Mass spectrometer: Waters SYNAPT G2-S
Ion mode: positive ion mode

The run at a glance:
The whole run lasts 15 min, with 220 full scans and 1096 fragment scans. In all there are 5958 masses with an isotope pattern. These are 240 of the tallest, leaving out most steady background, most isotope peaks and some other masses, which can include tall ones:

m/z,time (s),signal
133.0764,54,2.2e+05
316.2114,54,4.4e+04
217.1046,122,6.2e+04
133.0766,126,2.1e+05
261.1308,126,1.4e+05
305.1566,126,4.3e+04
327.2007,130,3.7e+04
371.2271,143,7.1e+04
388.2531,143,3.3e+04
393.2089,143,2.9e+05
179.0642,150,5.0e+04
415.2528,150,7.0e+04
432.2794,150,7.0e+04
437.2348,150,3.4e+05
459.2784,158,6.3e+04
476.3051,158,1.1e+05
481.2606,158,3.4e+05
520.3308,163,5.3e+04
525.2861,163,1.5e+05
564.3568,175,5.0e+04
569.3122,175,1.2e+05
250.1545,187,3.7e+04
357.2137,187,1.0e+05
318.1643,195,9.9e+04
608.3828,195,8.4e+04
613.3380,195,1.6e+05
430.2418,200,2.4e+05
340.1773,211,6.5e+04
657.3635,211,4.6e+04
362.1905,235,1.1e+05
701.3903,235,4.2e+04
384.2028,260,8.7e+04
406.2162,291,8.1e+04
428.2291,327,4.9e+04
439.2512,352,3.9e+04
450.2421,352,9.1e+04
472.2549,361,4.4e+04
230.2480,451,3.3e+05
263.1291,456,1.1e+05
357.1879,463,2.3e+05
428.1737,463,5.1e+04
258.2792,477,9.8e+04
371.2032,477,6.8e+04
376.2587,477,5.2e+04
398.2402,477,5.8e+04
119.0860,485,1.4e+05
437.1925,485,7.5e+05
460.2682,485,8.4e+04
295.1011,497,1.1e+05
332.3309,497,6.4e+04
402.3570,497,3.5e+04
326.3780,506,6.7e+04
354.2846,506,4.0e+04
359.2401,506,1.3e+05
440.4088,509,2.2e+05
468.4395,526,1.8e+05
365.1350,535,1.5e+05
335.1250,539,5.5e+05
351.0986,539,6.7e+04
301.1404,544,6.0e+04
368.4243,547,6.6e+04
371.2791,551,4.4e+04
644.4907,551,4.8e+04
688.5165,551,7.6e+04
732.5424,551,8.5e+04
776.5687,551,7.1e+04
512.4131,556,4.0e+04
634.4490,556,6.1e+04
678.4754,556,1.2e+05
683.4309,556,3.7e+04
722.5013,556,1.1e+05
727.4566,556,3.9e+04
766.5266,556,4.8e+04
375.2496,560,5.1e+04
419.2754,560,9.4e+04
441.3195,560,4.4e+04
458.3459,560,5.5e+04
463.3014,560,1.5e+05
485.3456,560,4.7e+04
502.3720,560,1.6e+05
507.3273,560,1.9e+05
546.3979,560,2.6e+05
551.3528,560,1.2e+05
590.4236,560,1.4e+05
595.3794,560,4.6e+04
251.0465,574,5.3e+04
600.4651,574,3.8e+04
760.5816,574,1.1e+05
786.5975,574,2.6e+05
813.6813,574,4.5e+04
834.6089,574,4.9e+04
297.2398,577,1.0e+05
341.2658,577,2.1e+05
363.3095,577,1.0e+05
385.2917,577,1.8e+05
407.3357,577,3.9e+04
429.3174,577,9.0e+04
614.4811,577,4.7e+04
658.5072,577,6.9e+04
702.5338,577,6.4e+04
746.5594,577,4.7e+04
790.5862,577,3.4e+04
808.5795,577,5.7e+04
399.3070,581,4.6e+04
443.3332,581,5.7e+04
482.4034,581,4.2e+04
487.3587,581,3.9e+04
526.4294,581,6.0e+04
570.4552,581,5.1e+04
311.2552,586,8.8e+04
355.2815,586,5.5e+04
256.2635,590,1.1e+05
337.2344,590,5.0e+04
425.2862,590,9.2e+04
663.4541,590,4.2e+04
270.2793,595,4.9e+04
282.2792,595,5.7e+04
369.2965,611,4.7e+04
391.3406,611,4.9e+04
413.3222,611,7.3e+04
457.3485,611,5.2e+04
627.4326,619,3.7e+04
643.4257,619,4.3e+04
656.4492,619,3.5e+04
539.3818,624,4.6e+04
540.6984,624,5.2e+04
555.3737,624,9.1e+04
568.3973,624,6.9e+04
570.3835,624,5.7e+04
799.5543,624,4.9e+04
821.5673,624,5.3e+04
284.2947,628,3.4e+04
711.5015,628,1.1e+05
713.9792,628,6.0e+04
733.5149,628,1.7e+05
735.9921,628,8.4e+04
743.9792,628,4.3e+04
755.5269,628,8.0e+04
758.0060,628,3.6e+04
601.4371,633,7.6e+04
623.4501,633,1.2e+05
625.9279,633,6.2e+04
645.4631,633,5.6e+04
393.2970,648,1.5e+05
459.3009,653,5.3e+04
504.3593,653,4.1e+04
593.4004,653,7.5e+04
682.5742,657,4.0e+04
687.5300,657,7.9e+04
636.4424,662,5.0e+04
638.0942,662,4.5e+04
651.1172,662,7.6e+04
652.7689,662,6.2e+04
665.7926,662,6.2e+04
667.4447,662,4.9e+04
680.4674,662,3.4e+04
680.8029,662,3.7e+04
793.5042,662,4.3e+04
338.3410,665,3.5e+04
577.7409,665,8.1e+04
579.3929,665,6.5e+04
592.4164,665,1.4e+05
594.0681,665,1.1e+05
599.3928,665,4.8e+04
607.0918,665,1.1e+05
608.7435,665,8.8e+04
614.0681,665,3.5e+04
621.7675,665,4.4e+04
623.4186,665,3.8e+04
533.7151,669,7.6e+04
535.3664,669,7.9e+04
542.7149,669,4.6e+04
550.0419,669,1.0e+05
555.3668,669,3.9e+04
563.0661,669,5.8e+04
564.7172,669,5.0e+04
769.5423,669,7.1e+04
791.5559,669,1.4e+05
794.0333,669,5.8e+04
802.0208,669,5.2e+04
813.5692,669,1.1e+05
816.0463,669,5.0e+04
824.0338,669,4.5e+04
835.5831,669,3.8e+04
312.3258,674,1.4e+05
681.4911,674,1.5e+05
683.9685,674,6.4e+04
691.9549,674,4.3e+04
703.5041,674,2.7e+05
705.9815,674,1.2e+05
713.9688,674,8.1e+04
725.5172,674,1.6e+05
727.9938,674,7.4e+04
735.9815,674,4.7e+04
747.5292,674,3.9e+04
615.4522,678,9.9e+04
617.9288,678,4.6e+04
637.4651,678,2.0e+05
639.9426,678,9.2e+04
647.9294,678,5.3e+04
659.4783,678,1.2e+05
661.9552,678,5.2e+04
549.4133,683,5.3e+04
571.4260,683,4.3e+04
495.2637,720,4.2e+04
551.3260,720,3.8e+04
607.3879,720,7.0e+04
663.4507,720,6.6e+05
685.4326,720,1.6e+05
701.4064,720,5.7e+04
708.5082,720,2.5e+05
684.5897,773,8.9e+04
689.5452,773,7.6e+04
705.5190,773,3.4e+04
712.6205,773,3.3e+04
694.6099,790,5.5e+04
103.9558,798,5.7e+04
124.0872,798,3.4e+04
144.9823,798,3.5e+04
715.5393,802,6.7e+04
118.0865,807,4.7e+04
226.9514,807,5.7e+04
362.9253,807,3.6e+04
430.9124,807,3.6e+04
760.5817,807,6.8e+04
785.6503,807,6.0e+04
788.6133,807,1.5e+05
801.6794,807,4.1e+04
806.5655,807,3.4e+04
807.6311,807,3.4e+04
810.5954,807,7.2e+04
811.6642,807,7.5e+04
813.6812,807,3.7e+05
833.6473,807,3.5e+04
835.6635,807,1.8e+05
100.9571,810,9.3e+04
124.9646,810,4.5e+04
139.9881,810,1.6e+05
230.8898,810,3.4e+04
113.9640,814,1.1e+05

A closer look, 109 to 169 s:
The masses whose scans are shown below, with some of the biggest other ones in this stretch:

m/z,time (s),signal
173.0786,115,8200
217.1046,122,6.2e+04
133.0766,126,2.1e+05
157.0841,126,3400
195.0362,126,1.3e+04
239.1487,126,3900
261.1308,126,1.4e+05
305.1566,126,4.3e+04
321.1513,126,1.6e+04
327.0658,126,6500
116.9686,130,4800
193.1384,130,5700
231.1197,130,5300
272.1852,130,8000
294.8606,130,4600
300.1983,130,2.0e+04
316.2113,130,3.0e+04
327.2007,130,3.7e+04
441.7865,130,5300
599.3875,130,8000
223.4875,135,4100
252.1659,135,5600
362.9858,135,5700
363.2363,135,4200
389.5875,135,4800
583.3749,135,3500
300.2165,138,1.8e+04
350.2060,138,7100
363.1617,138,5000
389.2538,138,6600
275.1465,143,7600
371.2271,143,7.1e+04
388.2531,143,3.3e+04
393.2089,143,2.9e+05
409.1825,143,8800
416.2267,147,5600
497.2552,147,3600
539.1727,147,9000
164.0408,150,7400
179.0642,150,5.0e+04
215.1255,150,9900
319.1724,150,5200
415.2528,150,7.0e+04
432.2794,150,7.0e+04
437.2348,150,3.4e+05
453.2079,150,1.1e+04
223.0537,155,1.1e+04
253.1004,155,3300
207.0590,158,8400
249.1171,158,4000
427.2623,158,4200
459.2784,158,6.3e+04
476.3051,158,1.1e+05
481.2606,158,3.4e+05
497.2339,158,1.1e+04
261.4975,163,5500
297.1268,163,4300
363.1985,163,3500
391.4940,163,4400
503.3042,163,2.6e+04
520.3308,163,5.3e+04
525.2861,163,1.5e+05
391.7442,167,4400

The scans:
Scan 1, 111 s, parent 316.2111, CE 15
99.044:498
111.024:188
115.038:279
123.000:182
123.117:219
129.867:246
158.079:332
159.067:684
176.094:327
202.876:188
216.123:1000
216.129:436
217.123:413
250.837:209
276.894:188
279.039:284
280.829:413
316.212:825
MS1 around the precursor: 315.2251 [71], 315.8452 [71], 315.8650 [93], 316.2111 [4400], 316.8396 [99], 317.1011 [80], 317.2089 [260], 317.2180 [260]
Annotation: Tentative composition C16H30NO5+. This scan alone may not settle the call. Some main peaks are unassigned, so the spectrum may be mixed.

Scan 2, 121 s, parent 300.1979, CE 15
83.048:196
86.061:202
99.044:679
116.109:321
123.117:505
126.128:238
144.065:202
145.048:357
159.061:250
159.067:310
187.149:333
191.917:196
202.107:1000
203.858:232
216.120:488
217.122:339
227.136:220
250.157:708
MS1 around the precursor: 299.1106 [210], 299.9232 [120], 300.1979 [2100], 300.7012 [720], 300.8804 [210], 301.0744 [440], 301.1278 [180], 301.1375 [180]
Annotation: Unassigned. The spectrum may be mixed.

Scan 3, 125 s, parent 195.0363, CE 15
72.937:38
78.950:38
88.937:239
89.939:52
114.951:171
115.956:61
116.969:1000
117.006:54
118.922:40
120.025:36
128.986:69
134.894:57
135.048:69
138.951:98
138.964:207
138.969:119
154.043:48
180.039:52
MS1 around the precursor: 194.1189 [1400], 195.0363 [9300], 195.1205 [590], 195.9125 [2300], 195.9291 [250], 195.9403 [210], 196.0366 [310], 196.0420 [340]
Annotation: Reads as inorganic or metal-containing ion.

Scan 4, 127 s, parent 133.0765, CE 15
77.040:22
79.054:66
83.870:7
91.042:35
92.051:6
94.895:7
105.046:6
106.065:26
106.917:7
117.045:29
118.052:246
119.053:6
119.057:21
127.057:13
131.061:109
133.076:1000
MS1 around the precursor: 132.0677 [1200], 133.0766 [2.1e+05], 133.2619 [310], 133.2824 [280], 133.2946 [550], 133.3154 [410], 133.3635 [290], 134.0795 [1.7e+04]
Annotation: Ion C8H9N2+, likely [M+H]+ of C8H8N2; structure open.
Structure candidates for C8H8N2 [M+H]+, most likely first: 5-Methylbenzimidazole, Cc1ccc2nc[nH]c2c1 (41%); 4-methyl-1H-benzimidazole, Cc1cccc2[nH]cnc12 (8%); other (51%)
Annotated peaks: 79.054 C6H7+ (loss of C2H2N2); 91.042 C6H5N+•; 106.065 C7H8N+ (loss of HCN); 117.045 C7H5N2+ (loss of CH4); 118.052 C7H6N2+•; 133.076 precursor

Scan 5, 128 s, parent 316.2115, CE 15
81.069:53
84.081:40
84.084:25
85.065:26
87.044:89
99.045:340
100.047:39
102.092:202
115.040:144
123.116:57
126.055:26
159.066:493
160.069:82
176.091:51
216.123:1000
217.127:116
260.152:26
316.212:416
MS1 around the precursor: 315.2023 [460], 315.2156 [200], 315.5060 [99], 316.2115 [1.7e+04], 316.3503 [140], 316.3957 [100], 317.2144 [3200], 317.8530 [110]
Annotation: [M+H]+ of C16H29NO5; best candidate, uncertain: COC(=O)CCC(=O)OCCN1C(C)(C)CC(O)CC1(C)C.
Structure candidates for C16H29NO5 [M+H]+, most likely first: COC(=O)CCC(=O)OCCN1C(C)(C)CC(O)CC1(C)C (62%); C=C(CC(=O)OC)OOCCN1C(C)(C)CC(O)CC1(C)C (6%); COC(=O)CCC(=O)OCCN1C(C)(C)CCC(O)C1(C)C (3%); other (29%)
Annotated peaks: 81.069 C6H9+; 87.044 C4H7O2+; 99.045 C5H7O2+; 102.092 C5H12NO+; 115.040 C5H7O3+; 123.116 C9H15+ (loss of C7H15NO5); 159.066 C7H11O4+ (loss of C9H19NO); 176.091 C7H14NO4+ (loss of C9H16O); 216.123 C10H18NO4+ (loss of C6H12O); 316.212 precursor

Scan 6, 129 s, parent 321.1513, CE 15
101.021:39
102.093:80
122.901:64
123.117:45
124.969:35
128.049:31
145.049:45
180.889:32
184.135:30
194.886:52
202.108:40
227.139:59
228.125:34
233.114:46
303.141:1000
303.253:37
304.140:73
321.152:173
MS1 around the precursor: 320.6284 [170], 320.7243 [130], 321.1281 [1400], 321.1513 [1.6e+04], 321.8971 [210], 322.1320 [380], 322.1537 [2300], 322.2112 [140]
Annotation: Mass differences fit H2O to 303.141. Ranked ion formulas (unconfirmed): C13H22N4NaO4+, score 0.13.

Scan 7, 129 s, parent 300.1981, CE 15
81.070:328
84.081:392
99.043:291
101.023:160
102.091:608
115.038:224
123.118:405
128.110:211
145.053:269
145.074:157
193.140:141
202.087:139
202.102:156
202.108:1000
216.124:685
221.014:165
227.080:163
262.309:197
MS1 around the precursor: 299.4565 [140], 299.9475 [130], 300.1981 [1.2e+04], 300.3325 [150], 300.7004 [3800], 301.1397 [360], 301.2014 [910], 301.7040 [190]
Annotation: No annotation.

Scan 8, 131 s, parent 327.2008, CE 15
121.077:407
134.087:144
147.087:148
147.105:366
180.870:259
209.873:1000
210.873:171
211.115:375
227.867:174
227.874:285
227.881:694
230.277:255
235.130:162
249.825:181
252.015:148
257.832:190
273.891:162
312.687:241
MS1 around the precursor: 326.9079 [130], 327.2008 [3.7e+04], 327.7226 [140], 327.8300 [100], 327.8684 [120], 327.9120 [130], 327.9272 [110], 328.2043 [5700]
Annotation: Tentative composition C14H31O8+. This scan alone may not settle the call. Some main peaks are unassigned, so the spectrum may be mixed.

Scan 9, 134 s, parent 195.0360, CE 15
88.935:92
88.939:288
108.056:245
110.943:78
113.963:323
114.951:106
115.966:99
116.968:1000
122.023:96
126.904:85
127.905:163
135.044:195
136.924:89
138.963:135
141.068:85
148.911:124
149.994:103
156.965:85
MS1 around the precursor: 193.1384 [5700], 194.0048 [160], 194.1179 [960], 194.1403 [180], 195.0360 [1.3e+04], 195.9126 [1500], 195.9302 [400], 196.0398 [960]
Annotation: Reads as inorganic or metal-containing ion. This scan alone may not settle the call.

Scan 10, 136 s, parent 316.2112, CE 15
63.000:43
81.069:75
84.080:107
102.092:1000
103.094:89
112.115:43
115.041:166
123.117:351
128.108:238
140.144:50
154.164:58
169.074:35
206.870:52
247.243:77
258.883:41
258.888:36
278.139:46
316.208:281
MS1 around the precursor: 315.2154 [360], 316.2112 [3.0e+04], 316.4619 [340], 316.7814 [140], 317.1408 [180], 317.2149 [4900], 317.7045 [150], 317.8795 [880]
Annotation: Tentative composition C16H30NO5+. This scan alone may not settle the call.
Structure candidates, most likely first: COC(=O)CCC(=O)OCCN1C(C)(C)CC(O)CC1(C)C as [M+H]+ (15%); C=C(CC(=O)OC)OOCCN1C(C)(C)CC(O)CC1(C)C as [M+H]+ (13%); Artemether, COC1OC2OC3(C)CCC4C(C)CCC(C1C)C24OO3 as [M+NH4]+ (3%); other (69%)
Annotated peaks: 81.069 C6H9+; 84.080 C5H10N+; 102.092 C5H12NO+; 115.041 C8H5N+•; 123.117 C9H15+ (loss of C7H15NO5); 128.108 C7H14NO+ (loss of C9H16O4); 140.144 C9H18N+ (loss of C7H12O5)

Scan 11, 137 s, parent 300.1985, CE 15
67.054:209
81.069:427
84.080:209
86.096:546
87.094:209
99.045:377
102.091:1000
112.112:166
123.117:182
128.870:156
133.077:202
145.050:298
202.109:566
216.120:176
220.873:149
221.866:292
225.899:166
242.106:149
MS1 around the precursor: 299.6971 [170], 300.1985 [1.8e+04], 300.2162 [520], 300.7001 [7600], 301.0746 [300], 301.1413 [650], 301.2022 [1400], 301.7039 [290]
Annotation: No confident match or formula.

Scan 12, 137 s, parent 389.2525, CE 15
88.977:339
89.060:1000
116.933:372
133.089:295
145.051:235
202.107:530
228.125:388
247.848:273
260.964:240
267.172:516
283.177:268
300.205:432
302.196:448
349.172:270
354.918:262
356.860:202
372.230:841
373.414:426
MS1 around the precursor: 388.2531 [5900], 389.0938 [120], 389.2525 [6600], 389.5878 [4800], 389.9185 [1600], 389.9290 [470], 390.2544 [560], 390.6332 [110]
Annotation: Mass differences fit NH3 to 372.230. The spectrum may be mixed.

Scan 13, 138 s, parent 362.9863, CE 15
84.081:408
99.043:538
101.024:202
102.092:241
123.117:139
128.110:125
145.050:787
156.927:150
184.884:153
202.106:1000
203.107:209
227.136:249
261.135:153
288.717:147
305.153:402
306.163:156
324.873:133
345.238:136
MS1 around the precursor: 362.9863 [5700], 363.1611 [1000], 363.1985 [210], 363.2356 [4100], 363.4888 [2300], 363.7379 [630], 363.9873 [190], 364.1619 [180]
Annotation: Unassigned. The spectrum may be mixed.

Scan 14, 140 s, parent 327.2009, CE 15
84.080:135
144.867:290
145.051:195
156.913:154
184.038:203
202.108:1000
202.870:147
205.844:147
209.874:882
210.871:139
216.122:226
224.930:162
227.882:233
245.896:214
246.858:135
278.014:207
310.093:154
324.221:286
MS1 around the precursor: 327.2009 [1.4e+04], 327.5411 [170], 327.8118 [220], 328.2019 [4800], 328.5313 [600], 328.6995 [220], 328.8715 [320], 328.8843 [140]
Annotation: Not annotated.

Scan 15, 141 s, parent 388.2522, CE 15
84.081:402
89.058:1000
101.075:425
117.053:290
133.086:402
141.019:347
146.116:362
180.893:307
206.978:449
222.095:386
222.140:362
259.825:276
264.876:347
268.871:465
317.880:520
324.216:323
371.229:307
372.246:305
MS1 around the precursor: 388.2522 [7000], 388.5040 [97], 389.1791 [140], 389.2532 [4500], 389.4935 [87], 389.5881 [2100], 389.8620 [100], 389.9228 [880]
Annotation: Mass differences fit NH3 to 371.229.

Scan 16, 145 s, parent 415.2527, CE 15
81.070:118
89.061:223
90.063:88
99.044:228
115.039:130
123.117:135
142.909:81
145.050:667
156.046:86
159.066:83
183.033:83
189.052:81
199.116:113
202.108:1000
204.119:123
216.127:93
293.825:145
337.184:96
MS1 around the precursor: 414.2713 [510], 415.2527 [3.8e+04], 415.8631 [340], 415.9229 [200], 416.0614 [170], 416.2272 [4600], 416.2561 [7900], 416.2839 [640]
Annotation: The ion is C18H39O10+. This scan alone may not settle the call.

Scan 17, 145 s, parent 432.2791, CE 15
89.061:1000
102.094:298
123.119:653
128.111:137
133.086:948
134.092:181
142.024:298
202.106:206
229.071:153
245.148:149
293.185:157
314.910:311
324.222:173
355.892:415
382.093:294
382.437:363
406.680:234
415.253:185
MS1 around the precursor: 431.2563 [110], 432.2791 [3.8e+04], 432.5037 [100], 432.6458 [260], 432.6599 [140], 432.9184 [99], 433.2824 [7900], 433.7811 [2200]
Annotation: Appears at about the same time as scan 16, and the two masses fit one molecule, C18H38O10, as [M+H]+ there and [M+NH4]+ here. The ion is then C18H42NO10+.

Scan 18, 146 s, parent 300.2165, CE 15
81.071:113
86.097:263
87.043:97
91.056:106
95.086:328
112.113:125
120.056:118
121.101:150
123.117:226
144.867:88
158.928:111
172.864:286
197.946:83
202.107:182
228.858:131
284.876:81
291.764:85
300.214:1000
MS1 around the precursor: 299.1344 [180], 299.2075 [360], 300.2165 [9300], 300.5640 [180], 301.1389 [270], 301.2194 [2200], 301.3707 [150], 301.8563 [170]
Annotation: No annotation.

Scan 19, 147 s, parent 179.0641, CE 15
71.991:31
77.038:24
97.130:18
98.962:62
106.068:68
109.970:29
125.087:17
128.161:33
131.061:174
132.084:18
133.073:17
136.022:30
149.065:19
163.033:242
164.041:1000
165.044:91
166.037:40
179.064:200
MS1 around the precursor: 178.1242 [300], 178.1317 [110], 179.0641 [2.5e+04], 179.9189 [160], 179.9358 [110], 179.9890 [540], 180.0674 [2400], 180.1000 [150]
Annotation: Tentative composition C9H11N2S+.
Structure candidates for C9H10N2S [M+H]+, most likely first: 6-methyl-2-methylsulfanyl-1H-benzimidazole, CSc1nc2ccc(C)cc2[nH]1 (10%); other (90%)
Annotated peaks: 131.061 C8H7N2+ (loss of CH4S); 163.033 C8H7N2S+ (loss of CH4); 164.041 C8H8N2S+•; 179.064 precursor

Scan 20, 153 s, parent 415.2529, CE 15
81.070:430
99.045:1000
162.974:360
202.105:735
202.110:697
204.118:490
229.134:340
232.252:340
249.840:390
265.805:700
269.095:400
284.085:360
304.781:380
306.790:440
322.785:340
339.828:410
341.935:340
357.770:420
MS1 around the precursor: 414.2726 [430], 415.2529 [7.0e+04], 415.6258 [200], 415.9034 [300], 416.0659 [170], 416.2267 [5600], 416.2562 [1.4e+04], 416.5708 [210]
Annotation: Tentative composition C18H39O10+. This scan alone may not settle the call. Some main peaks are unassigned, so the spectrum may be mixed.

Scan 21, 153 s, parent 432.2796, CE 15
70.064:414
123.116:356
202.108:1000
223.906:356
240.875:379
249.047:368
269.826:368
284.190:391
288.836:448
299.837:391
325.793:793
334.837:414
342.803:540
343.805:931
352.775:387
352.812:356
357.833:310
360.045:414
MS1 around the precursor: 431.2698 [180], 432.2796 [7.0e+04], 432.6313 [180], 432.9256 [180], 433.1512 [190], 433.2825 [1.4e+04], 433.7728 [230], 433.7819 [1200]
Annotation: Comes out with scan 16, and together they fit one molecule, C18H38O10, as [M+H]+ there and [M+NH4]+ here. The ion is then C18H42NO10+.

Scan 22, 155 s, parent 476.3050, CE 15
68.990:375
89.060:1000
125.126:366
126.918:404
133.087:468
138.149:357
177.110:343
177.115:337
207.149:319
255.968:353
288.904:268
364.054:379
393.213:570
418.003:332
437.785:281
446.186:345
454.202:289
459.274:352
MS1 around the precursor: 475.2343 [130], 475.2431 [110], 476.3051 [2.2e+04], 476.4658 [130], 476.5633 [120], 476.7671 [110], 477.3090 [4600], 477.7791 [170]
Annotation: Tentative composition C20H46NO11+. Some main peaks are unassigned, so the spectrum may be mixed.

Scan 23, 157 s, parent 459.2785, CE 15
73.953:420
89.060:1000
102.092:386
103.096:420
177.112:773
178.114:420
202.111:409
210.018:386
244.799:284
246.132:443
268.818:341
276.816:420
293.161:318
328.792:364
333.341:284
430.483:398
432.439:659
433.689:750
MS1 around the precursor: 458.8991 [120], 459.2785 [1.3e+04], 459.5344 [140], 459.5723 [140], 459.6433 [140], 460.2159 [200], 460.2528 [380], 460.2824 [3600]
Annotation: Appears at about the same time as scan 22, and the two masses fit one molecule, C20H42O11, as [M+NH4]+ there and [M+H]+ here. The ion is then C20H43O11+.

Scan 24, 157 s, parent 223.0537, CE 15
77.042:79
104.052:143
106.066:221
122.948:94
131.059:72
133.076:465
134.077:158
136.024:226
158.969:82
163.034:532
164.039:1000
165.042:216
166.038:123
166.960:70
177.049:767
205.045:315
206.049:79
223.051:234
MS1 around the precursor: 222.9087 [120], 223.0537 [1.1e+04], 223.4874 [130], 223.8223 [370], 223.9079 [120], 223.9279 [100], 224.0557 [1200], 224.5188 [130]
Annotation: Tentative composition C10H11N2O2S+.
Structure candidates for C10H10N2O2S [M+H]+, most likely first: 2-[(4-methyl-1H-benzimidazol-2-yl)sulfanyl]acetic acid, Cc1cccc2[nH]c(SCC(=O)O)nc12 (15%); 2-[(6-methyl-1H-benzimidazol-2-yl)sulfanyl]acetic acid, Cc1ccc2nc(SCC(=O)O)[nH]c2c1 (6%); other (79%)
Annotated peaks: 106.066 C7H8N+ (loss of C3H3NO2S); 133.076 C8H9N2+ (loss of C2H2O2S); 163.034 C8H7N2S+ (loss of C2H4O2); 177.049 C9H9N2S+ (loss of CH2O2); 205.045 C10H9N2OS+ (loss of H2O); 223.051 precursor

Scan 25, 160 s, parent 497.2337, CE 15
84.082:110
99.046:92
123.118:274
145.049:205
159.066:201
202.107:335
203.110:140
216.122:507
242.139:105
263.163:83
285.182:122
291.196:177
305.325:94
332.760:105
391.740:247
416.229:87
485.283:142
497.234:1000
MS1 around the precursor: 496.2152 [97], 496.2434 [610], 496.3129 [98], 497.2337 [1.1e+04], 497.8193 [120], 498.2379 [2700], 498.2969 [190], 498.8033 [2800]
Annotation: Appears at about the same time as scan 22, and together they fit one molecule, C20H42O11, as [M+NH4]+ there and [M+K]+ here. Going by this scan only: Not annotated.

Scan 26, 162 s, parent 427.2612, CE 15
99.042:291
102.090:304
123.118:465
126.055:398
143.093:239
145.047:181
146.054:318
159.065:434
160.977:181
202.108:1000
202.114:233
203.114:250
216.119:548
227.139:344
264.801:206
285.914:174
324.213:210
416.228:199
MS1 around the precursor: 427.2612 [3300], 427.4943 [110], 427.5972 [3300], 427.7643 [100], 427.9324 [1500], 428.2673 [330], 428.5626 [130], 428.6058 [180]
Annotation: No annotation. The spectrum may be mixed.

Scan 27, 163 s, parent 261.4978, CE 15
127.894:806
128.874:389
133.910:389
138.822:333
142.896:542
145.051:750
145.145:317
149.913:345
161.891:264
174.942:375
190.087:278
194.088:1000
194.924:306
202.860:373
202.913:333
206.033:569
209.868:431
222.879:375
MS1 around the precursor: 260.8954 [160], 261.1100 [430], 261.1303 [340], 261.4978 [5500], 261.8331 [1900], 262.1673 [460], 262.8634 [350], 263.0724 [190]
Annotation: Reads as multiply charged ion. This ion alone may not settle the call.

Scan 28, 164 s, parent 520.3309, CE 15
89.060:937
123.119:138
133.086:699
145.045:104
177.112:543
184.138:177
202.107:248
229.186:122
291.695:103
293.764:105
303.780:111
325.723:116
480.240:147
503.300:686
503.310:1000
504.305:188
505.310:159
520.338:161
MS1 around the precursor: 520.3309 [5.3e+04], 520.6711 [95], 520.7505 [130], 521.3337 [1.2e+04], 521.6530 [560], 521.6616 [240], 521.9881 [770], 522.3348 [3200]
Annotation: The ion is C22H50NO12+. Class: Organooxygen compounds.
Annotated peaks: 89.060 C4H9O2+; 133.086 C6H13O3+; 177.112 C8H17O4+; 202.107 C9H16NO4+; 503.310 C22H47O12+ (loss of NH3); 520.338 precursor

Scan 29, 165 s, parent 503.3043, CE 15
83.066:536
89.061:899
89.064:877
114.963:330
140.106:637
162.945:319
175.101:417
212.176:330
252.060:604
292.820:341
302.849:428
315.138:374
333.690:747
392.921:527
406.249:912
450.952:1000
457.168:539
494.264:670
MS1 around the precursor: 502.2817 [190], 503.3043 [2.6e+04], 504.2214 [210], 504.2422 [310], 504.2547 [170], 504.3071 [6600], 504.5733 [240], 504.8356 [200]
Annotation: Comes out with scan 28, and together they fit one molecule, C22H46O12, as [M+NH4]+ there and [M+H]+ here. So this ion is probably C22H47O12+.

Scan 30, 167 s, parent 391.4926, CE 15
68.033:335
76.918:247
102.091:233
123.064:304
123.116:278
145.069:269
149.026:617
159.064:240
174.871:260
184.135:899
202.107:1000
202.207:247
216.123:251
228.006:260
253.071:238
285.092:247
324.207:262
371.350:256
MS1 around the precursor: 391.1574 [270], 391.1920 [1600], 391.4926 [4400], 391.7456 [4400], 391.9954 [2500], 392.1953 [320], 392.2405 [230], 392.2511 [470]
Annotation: Unknown. The spectrum may be mixed.

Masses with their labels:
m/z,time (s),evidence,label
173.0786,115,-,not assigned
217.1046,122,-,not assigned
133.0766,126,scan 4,probably C8H8N2 [M+H]+
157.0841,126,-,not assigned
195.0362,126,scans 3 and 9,probably an inorganic or metal-containing ion
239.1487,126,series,"probably a PEG-type polymer or detergent, in a series 44.026 Da apart in neutral mass"
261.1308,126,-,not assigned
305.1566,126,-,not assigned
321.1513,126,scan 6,not assigned
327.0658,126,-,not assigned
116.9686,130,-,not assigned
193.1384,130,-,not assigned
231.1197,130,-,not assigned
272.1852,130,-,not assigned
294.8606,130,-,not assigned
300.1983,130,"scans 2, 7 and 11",not assigned
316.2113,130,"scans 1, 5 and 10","tentatively COC(=O)CCC(=O)OCCN1C(C)(C)CC(O)CC1(C)C, C16H29NO5 [M+H]+, usually a lab contaminant"
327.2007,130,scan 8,"tentatively C14H31O8+ (the spectrum may be mixed), in a PEG-type series, so probably a contaminant"
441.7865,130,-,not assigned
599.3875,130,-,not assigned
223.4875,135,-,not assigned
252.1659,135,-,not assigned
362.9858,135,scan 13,not assigned
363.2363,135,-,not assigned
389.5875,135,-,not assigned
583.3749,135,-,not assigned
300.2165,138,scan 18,not assigned
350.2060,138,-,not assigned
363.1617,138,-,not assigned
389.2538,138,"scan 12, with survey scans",probably an isotope peak of 388.2531
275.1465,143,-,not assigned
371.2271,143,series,"probably a PEG-type polymer or detergent, in a series 44.026 Da apart in neutral mass"
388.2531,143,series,"probably a PEG-type polymer or detergent, in a series 44.026 Da apart in neutral mass"
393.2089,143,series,"probably a PEG-type polymer or detergent, in a series 44.026 Da apart in neutral mass"
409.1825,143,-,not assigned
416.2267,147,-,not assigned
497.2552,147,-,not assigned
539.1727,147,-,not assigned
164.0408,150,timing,probably an in-source fragment of the molecule that gives 179.0642 (tentatively C9H11N2S+)
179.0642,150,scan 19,tentatively C9H11N2S+
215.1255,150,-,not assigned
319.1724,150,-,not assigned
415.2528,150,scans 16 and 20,"probably C18H39O10+, which with 437.2348, 432.2794 and 453.2079 fits [M+H]+ of C18H38O10, in a PEG-type series, so probably a contaminant"
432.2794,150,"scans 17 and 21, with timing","probably [M+NH4]+ of the molecule that gives 415.2528 (C18H38O10), in a PEG-type series, so probably a contaminant"
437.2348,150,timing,"probably [M+Na]+ of the molecule that gives 415.2528 (C18H38O10), in a PEG-type series, so probably a contaminant"
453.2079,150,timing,"probably [M+K]+ of the molecule that gives 415.2528 (C18H38O10), in a PEG-type series, so probably a contaminant"
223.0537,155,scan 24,tentatively C10H11N2O2S+
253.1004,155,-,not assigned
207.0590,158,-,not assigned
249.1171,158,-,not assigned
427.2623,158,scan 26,not assigned
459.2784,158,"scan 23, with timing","probably [M+H]+ of the molecule that gives 476.3051 (tentatively C20H42O11), in a PEG-type series, so probably a contaminant"
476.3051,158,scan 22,"tentatively C20H46NO11+ (the spectrum may be mixed), which with 459.2784, 481.2606 and 497.2339 fits [M+NH4]+ of C20H42O11, in a PEG-type series, so probably a contaminant"
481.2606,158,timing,"probably [M+Na]+ of the molecule that gives 476.3051 (tentatively C20H42O11), in a PEG-type series, so probably a contaminant"
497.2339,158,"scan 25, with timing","probably [M+K]+ of the molecule that gives 476.3051 (tentatively C20H42O11), in a PEG-type series, so probably a contaminant"
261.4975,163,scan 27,probably a multiply charged ion
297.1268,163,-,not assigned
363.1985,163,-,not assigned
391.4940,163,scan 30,not assigned
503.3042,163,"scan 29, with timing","probably [M+H]+ of the molecule that gives 520.3308 (C22H46O12), in a PEG-type series, so probably a contaminant"
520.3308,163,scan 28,"C22H50NO12+, which with 503.3042 and 525.2861 fits [M+NH4]+ of C22H46O12, in a PEG-type series, so probably a contaminant"
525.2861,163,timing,"probably [M+Na]+ of the molecule that gives 520.3308 (C22H46O12), in a PEG-type series, so probably a contaminant"
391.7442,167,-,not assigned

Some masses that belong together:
- At 150 s, 4 masses probably come from one molecule, C18H38O10, in a PEG-type series, so probably a contaminant: 415.2528 [M+H]+, 437.2348 [M+Na]+, 432.2794 [M+NH4]+ and 453.2079 [M+K]+.
- At 158 s, 4 masses probably come from one molecule, C20H42O11, in a PEG-type series, so probably a contaminant: 476.3051 [M+NH4]+, 459.2784 [M+H]+, 481.2606 [M+Na]+ and 497.2339 [M+K]+.
- At 163 s, 3 masses probably come from one molecule, C22H46O12, in a PEG-type series, so probably a contaminant: 520.3308 [M+NH4]+, 503.3042 [M+H]+ and 525.2861 [M+Na]+.